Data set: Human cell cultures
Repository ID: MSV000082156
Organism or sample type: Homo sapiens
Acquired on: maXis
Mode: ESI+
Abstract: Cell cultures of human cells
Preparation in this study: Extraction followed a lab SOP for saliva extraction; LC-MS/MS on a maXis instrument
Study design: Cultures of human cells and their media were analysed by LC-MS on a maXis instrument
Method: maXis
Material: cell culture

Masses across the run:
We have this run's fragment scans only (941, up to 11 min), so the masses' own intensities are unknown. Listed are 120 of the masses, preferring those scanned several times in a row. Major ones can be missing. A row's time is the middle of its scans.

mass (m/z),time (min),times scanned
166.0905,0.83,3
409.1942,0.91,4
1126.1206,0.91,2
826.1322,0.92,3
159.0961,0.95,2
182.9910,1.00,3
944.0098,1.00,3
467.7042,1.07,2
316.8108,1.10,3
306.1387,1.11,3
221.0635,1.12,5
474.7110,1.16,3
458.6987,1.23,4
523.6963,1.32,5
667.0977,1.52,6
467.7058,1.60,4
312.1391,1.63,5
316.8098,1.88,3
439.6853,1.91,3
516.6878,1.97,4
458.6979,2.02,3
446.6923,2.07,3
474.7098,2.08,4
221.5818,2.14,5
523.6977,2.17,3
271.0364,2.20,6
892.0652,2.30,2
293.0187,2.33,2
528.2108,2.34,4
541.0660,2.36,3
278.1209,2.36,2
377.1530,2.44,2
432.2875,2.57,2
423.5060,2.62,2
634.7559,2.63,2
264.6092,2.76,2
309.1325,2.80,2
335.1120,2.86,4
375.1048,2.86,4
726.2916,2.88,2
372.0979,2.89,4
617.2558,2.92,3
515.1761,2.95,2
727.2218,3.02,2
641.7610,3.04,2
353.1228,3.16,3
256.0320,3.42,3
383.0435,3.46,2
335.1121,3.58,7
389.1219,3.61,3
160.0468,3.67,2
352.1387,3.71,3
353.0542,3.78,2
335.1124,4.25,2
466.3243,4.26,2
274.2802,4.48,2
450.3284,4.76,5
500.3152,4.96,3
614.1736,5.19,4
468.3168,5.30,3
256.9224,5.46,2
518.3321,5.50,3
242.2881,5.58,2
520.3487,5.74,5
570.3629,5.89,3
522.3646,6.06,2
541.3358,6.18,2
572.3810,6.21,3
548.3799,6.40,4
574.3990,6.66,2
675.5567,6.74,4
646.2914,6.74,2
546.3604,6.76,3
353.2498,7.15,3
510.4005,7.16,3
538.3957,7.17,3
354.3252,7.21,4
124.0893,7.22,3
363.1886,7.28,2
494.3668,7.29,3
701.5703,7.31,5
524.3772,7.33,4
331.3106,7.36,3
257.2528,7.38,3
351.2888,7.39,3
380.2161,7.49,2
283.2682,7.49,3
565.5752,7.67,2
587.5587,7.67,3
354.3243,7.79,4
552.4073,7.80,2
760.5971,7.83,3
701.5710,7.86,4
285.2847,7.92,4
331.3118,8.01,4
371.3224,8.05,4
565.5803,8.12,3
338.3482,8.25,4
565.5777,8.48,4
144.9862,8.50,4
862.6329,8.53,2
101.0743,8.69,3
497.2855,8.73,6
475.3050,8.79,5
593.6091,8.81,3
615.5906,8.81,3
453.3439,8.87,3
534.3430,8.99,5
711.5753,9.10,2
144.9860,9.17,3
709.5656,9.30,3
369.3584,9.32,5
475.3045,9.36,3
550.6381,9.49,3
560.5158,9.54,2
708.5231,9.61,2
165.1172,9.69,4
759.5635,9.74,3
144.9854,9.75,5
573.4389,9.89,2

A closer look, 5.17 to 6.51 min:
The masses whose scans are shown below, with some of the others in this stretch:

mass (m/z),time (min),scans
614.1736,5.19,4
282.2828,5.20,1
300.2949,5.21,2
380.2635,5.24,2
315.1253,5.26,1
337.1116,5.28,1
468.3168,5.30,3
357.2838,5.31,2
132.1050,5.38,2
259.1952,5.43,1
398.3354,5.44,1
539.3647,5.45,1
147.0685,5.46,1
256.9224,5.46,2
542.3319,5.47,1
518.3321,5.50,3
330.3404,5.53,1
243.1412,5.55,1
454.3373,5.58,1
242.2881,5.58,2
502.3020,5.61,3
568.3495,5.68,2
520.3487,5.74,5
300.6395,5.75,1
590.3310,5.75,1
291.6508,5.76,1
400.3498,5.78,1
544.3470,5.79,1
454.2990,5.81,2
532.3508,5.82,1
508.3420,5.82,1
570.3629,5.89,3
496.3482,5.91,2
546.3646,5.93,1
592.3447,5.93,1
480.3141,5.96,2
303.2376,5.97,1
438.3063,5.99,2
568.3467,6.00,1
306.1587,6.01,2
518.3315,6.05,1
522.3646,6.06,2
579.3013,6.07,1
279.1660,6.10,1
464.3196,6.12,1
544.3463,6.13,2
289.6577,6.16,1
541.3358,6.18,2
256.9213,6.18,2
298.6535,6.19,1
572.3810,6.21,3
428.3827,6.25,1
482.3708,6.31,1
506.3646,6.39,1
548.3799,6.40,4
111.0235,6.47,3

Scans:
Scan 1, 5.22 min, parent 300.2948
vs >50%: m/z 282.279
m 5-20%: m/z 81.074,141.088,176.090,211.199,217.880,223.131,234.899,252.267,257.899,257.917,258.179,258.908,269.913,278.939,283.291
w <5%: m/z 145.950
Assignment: Ion formula C18H38NO2+; adduct and structure open. A better scan would help confirm this. Much of the strong signal is not assigned to this ion.

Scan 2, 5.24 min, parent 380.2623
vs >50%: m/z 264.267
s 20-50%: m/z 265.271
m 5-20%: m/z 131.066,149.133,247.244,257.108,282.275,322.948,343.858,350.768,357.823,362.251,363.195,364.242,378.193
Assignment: Ion formula C18H39NO5P+; adduct and structure open.

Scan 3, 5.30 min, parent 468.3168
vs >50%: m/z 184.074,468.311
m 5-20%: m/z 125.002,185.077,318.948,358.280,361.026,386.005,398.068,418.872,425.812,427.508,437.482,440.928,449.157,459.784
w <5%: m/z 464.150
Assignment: Ion formula probably C22H47NO7P+. A better scan would help confirm this.
Peak assignments:
468.311 precursor
125.002 C2H6O4P+

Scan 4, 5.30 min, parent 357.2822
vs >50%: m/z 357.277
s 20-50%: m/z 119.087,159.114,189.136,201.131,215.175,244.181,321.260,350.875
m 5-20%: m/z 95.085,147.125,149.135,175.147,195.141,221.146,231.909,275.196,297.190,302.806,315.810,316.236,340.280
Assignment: Ion formula probably C24H37O2+. Much of the strong signal is not assigned to this ion.

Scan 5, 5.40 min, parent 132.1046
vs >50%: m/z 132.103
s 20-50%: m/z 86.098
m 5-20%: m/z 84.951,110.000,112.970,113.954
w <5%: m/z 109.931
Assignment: Neutral losses: CH2O2 to 86.098. Small ions: 86.098 C5H12N+. Often a marker: 86.098 (leucine or isoleucine immonium); isomers are possible.

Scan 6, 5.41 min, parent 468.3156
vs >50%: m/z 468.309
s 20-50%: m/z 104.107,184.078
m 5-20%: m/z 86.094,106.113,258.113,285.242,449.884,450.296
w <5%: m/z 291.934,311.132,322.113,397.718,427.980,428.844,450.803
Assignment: Ion formula C22H47NO7P+; adduct and structure open. Likely class: Glycerophospholipids. A better scan would help confirm this.
Peak assignments:
468.309 precursor
450.296 C22H45NO6P+ (loss of H2O)
285.242 C17H33O3+ (loss of C5H14NO4P)
258.113 C8H21NO6P+
184.078 C12H10NO+
104.107 C5H14NO+

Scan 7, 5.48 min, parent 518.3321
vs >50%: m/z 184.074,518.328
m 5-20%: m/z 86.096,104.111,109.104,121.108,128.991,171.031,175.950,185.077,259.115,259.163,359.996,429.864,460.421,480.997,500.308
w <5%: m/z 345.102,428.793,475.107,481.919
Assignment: Ion formula probably C26H49NO7P+. Likely class: Glycerophospholipids.
Peak assignments:
518.328 precursor
259.115 C19H15O+
86.096 C5H12N+

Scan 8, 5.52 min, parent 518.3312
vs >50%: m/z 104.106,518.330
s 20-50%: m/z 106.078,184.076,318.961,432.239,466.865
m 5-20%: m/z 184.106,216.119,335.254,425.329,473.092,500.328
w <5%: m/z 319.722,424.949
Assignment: Probably LPC 18:3, C26H48NO7P, as [M+H]+.
Peak assignments:
518.330 precursor
184.076 C12H10NO+
104.106 C5H14NO+

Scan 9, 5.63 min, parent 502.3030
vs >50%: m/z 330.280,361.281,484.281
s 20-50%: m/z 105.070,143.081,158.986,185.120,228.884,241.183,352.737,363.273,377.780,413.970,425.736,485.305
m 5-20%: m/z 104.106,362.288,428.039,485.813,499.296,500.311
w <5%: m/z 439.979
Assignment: Neutral losses: C2H8NO4P to 361.281. Small ions: 104.106 C5H14NO+. Often a marker: 104.106 (choline); isomers are possible.

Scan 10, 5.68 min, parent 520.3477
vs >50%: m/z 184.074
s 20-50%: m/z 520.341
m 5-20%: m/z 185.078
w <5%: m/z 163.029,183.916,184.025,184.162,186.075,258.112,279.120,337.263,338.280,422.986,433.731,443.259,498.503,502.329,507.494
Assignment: Ion C26H51NO7P+, likely [M+H]+ of C26H50NO7P; structure open. Likely class: Glycerophospholipids.
Peak assignments:
520.341 precursor
502.329 C26H49NO6P+ (loss of H2O)
184.074 C5H15NO4P+

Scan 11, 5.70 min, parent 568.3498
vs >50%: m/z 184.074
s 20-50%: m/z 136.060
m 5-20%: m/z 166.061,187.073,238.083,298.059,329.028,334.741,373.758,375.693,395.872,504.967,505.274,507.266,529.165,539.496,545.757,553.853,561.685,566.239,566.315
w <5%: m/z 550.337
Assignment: Probably LPC 22:6, C30H50NO7P, as [M+H]+. A better scan would help confirm this.
Peak assignments:
550.337 C30H49NO6P+ (loss of H2O)
505.274 C28H42O6P+
238.083 C8H17NO5P+
187.073 C5H16O5P+
184.074 C5H15NO4P+
136.060 C4H10NO4+

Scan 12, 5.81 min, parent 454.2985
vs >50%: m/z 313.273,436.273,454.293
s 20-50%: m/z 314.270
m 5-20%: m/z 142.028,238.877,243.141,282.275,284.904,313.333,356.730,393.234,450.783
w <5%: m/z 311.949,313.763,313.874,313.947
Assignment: LPE 16:0, C21H44NO7P, [M+H]+; lysophosphatidylethanolamine by its class-specific fragments.
Peak assignments:
454.293 precursor
314.270 C18H36NO3+ (loss of C3H9O4P)
313.273 C19H37O3+ (loss of C2H8NO4P)
243.141 C16H19O2+

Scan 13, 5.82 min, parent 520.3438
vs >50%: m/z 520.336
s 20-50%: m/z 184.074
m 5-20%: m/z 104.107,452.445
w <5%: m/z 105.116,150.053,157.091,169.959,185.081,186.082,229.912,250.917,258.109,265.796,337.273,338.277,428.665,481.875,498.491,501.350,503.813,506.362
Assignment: Fragments are those of a lysophosphatidylcholine. Mass fits LPC 18:2, C26H50NO7P, as [M+H]+.
Peak assignments:
520.336 precursor
337.273 C21H37O3+ (loss of C5H14NO4P)
258.109 C8H21NO6P+
185.081 C9H13O4+
184.074 C5H15NO4P+
104.107 C5H14NO+

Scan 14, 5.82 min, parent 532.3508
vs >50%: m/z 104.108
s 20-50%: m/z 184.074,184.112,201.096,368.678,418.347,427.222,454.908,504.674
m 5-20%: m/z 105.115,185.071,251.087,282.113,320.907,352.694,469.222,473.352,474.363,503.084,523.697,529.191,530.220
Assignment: Small ions: 105.115 C3H13N4+, 104.108 C5H14NO+. Often a marker: 104.108 (choline); isomers are possible.

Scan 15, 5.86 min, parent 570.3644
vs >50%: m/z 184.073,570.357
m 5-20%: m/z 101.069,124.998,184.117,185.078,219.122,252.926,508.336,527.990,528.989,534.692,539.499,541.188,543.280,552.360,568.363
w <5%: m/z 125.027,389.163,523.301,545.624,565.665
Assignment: Ion C30H53NO7P+, likely [M+H]+ of C30H52NO7P; structure open. Likely class: Glycerophospholipids. A better scan would help confirm this.
Peak assignments:
570.357 precursor
184.073 C5H15NO4P+

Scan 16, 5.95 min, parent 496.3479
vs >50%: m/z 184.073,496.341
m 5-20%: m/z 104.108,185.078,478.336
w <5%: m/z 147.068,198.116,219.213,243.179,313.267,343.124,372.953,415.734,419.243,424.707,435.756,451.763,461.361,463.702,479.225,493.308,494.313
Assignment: Ion formula C24H51NO7P+; adduct and structure open. Likely class: Glycerophospholipids.
Peak assignments:
496.341 precursor
478.336 C24H49NO6P+ (loss of H2O)
184.073 C5H15NO4P+
104.108 C5H14NO+

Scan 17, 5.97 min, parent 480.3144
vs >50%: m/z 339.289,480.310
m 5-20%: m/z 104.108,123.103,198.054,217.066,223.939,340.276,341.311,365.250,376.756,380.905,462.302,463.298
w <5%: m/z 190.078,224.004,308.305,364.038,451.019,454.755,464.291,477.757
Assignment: LPE 18:1, C23H46NO7P, [M+H]+; lysophosphatidylethanolamine by its class-specific fragments.
Peak assignments:
480.310 precursor
462.302 C23H45NO6P+ (loss of H2O)
339.289 C21H39O3+ (loss of C2H8NO4P)

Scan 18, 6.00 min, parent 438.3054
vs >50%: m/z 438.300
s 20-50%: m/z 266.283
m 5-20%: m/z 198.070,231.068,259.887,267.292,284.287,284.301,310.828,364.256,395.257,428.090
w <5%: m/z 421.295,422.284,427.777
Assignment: Formula candidates: C28H40NO3+, score 0.17.

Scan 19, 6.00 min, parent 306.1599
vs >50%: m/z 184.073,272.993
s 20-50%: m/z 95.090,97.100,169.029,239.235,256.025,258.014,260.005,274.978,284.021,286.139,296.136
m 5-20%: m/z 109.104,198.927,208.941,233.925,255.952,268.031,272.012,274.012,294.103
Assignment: Small ions: 97.100 C7H13+.

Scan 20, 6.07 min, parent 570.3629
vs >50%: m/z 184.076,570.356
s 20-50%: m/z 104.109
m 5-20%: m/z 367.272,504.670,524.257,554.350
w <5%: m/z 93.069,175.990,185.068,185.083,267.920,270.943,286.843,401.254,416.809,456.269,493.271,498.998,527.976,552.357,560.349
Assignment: Ion C30H53NO7P+, likely [M+H]+ of C30H52NO7P; structure open. Likely class: Glycerophospholipids.
Peak assignments:
570.356 precursor
493.271 C27H42O6P+
456.269 C27H39NO3P+
185.083 C9H13O4+
104.109 C5H14NO+
93.069 C7H9+

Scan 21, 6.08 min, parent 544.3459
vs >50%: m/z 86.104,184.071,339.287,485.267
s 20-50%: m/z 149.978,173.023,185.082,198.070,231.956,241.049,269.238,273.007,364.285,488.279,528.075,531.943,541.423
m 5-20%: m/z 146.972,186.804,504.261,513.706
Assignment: Ion formula probably C28H51NO7P+. A better scan would help confirm this.

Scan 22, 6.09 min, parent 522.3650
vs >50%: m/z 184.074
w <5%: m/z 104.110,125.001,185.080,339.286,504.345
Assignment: Ion formula C26H53NO7P+; adduct and structure open. Likely class: Glycerophospholipids.
Peak assignments:
185.080 C9H13O4+
184.074 C5H15NO4P+

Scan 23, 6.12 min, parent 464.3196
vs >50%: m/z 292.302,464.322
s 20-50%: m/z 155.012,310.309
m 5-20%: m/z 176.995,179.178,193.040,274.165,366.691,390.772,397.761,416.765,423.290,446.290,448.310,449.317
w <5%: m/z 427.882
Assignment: Formula candidates: C23H47NO6P+, score 0.14.

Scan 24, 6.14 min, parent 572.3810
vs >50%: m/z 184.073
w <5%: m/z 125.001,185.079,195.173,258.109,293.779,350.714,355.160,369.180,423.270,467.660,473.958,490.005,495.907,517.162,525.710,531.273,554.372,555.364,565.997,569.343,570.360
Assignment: Probably LPC 22:4, C30H54NO7P, as [M+H]+. A better scan would help confirm this.
Peak assignments:
184.073 C5H15NO4P+

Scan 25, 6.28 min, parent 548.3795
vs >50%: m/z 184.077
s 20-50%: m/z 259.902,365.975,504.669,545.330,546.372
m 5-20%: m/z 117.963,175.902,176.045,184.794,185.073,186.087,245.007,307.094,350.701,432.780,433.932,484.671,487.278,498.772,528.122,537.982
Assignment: Ion formula probably C28H55NO7P+. A better scan would help confirm this. Much of the strong signal is not assigned to this ion.

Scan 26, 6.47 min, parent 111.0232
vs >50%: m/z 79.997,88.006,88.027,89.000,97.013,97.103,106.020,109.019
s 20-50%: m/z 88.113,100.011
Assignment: No confident match or formula.

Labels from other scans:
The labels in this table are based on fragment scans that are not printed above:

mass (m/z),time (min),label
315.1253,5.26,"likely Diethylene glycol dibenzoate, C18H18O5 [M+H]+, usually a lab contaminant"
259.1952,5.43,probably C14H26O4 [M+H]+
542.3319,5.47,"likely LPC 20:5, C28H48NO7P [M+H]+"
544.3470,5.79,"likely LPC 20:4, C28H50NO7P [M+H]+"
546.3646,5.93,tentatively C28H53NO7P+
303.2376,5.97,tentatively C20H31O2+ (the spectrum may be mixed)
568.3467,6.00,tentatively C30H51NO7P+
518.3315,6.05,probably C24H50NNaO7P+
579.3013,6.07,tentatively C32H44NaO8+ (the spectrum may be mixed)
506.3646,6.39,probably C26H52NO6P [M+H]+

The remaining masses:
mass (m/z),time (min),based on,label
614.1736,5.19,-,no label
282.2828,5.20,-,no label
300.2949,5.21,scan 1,probably C18H38NO2+ (the spectrum may be mixed)
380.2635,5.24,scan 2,probably C18H39NO5P+
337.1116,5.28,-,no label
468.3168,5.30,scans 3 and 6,tentatively C22H47NO7P+
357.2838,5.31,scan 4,tentatively C24H37O2+ (the spectrum may be mixed)
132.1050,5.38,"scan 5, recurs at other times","no label (perhaps background, or a peak's tail)"
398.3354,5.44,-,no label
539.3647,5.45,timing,probably [2M+Na]+ of the molecule that gives 259.1952 (C14H26O4)
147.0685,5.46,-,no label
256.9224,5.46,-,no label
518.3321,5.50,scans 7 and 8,"likely LPC 18:3, C26H48NO7P [M+H]+"
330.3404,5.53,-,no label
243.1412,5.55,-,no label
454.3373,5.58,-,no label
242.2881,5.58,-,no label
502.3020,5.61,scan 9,no label
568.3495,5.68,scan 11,"likely LPC 22:6, C30H50NO7P [M+H]+"
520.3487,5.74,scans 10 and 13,"LPC 18:2, C26H50NO7P [M+H]+"
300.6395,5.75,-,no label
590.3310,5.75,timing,probably [M+Na]+ of the molecule that gives 568.3495 (likely LPC 22:6)
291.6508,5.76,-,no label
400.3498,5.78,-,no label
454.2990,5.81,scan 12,"LPE 16:0, C21H44NO7P [M+H]+"
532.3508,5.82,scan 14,no label
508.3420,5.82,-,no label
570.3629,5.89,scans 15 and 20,probably C30H52NO7P [M+H]+
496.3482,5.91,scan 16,C24H51NO7P+
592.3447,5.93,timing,probably [M+Na]+ of the molecule that gives 570.3629 (C30H52NO7P)
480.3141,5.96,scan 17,"LPE 18:1, C23H46NO7P [M+H]+"
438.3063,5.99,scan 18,no label
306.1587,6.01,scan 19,no label
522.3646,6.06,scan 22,C26H53NO7P+
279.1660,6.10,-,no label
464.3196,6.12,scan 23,no label
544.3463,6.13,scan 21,tentatively C28H51NO7P+
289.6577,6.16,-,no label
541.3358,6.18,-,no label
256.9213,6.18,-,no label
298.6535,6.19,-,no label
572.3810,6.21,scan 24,"likely LPC 22:4, C30H54NO7P [M+H]+"
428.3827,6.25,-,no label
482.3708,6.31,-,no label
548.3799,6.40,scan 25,tentatively C28H55NO7P+ (the spectrum may be mixed)
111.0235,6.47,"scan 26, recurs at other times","no label (perhaps background, or a peak's tail)"

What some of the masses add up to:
- At 5.43 min, 2 masses probably come from one molecule, C14H26O4: 259.1952 [M+H]+ and 539.3647 [2M+Na]+.
- At 5.68 min, 2 masses probably come from one molecule, likely LPC 22:6 (C30H50NO7P): 568.3495 [M+H]+ and 590.3310 [M+Na]+.
- At 5.89 min, 2 masses probably come from one molecule, C30H52NO7P: 570.3629 [M+H]+ and 592.3447 [M+Na]+.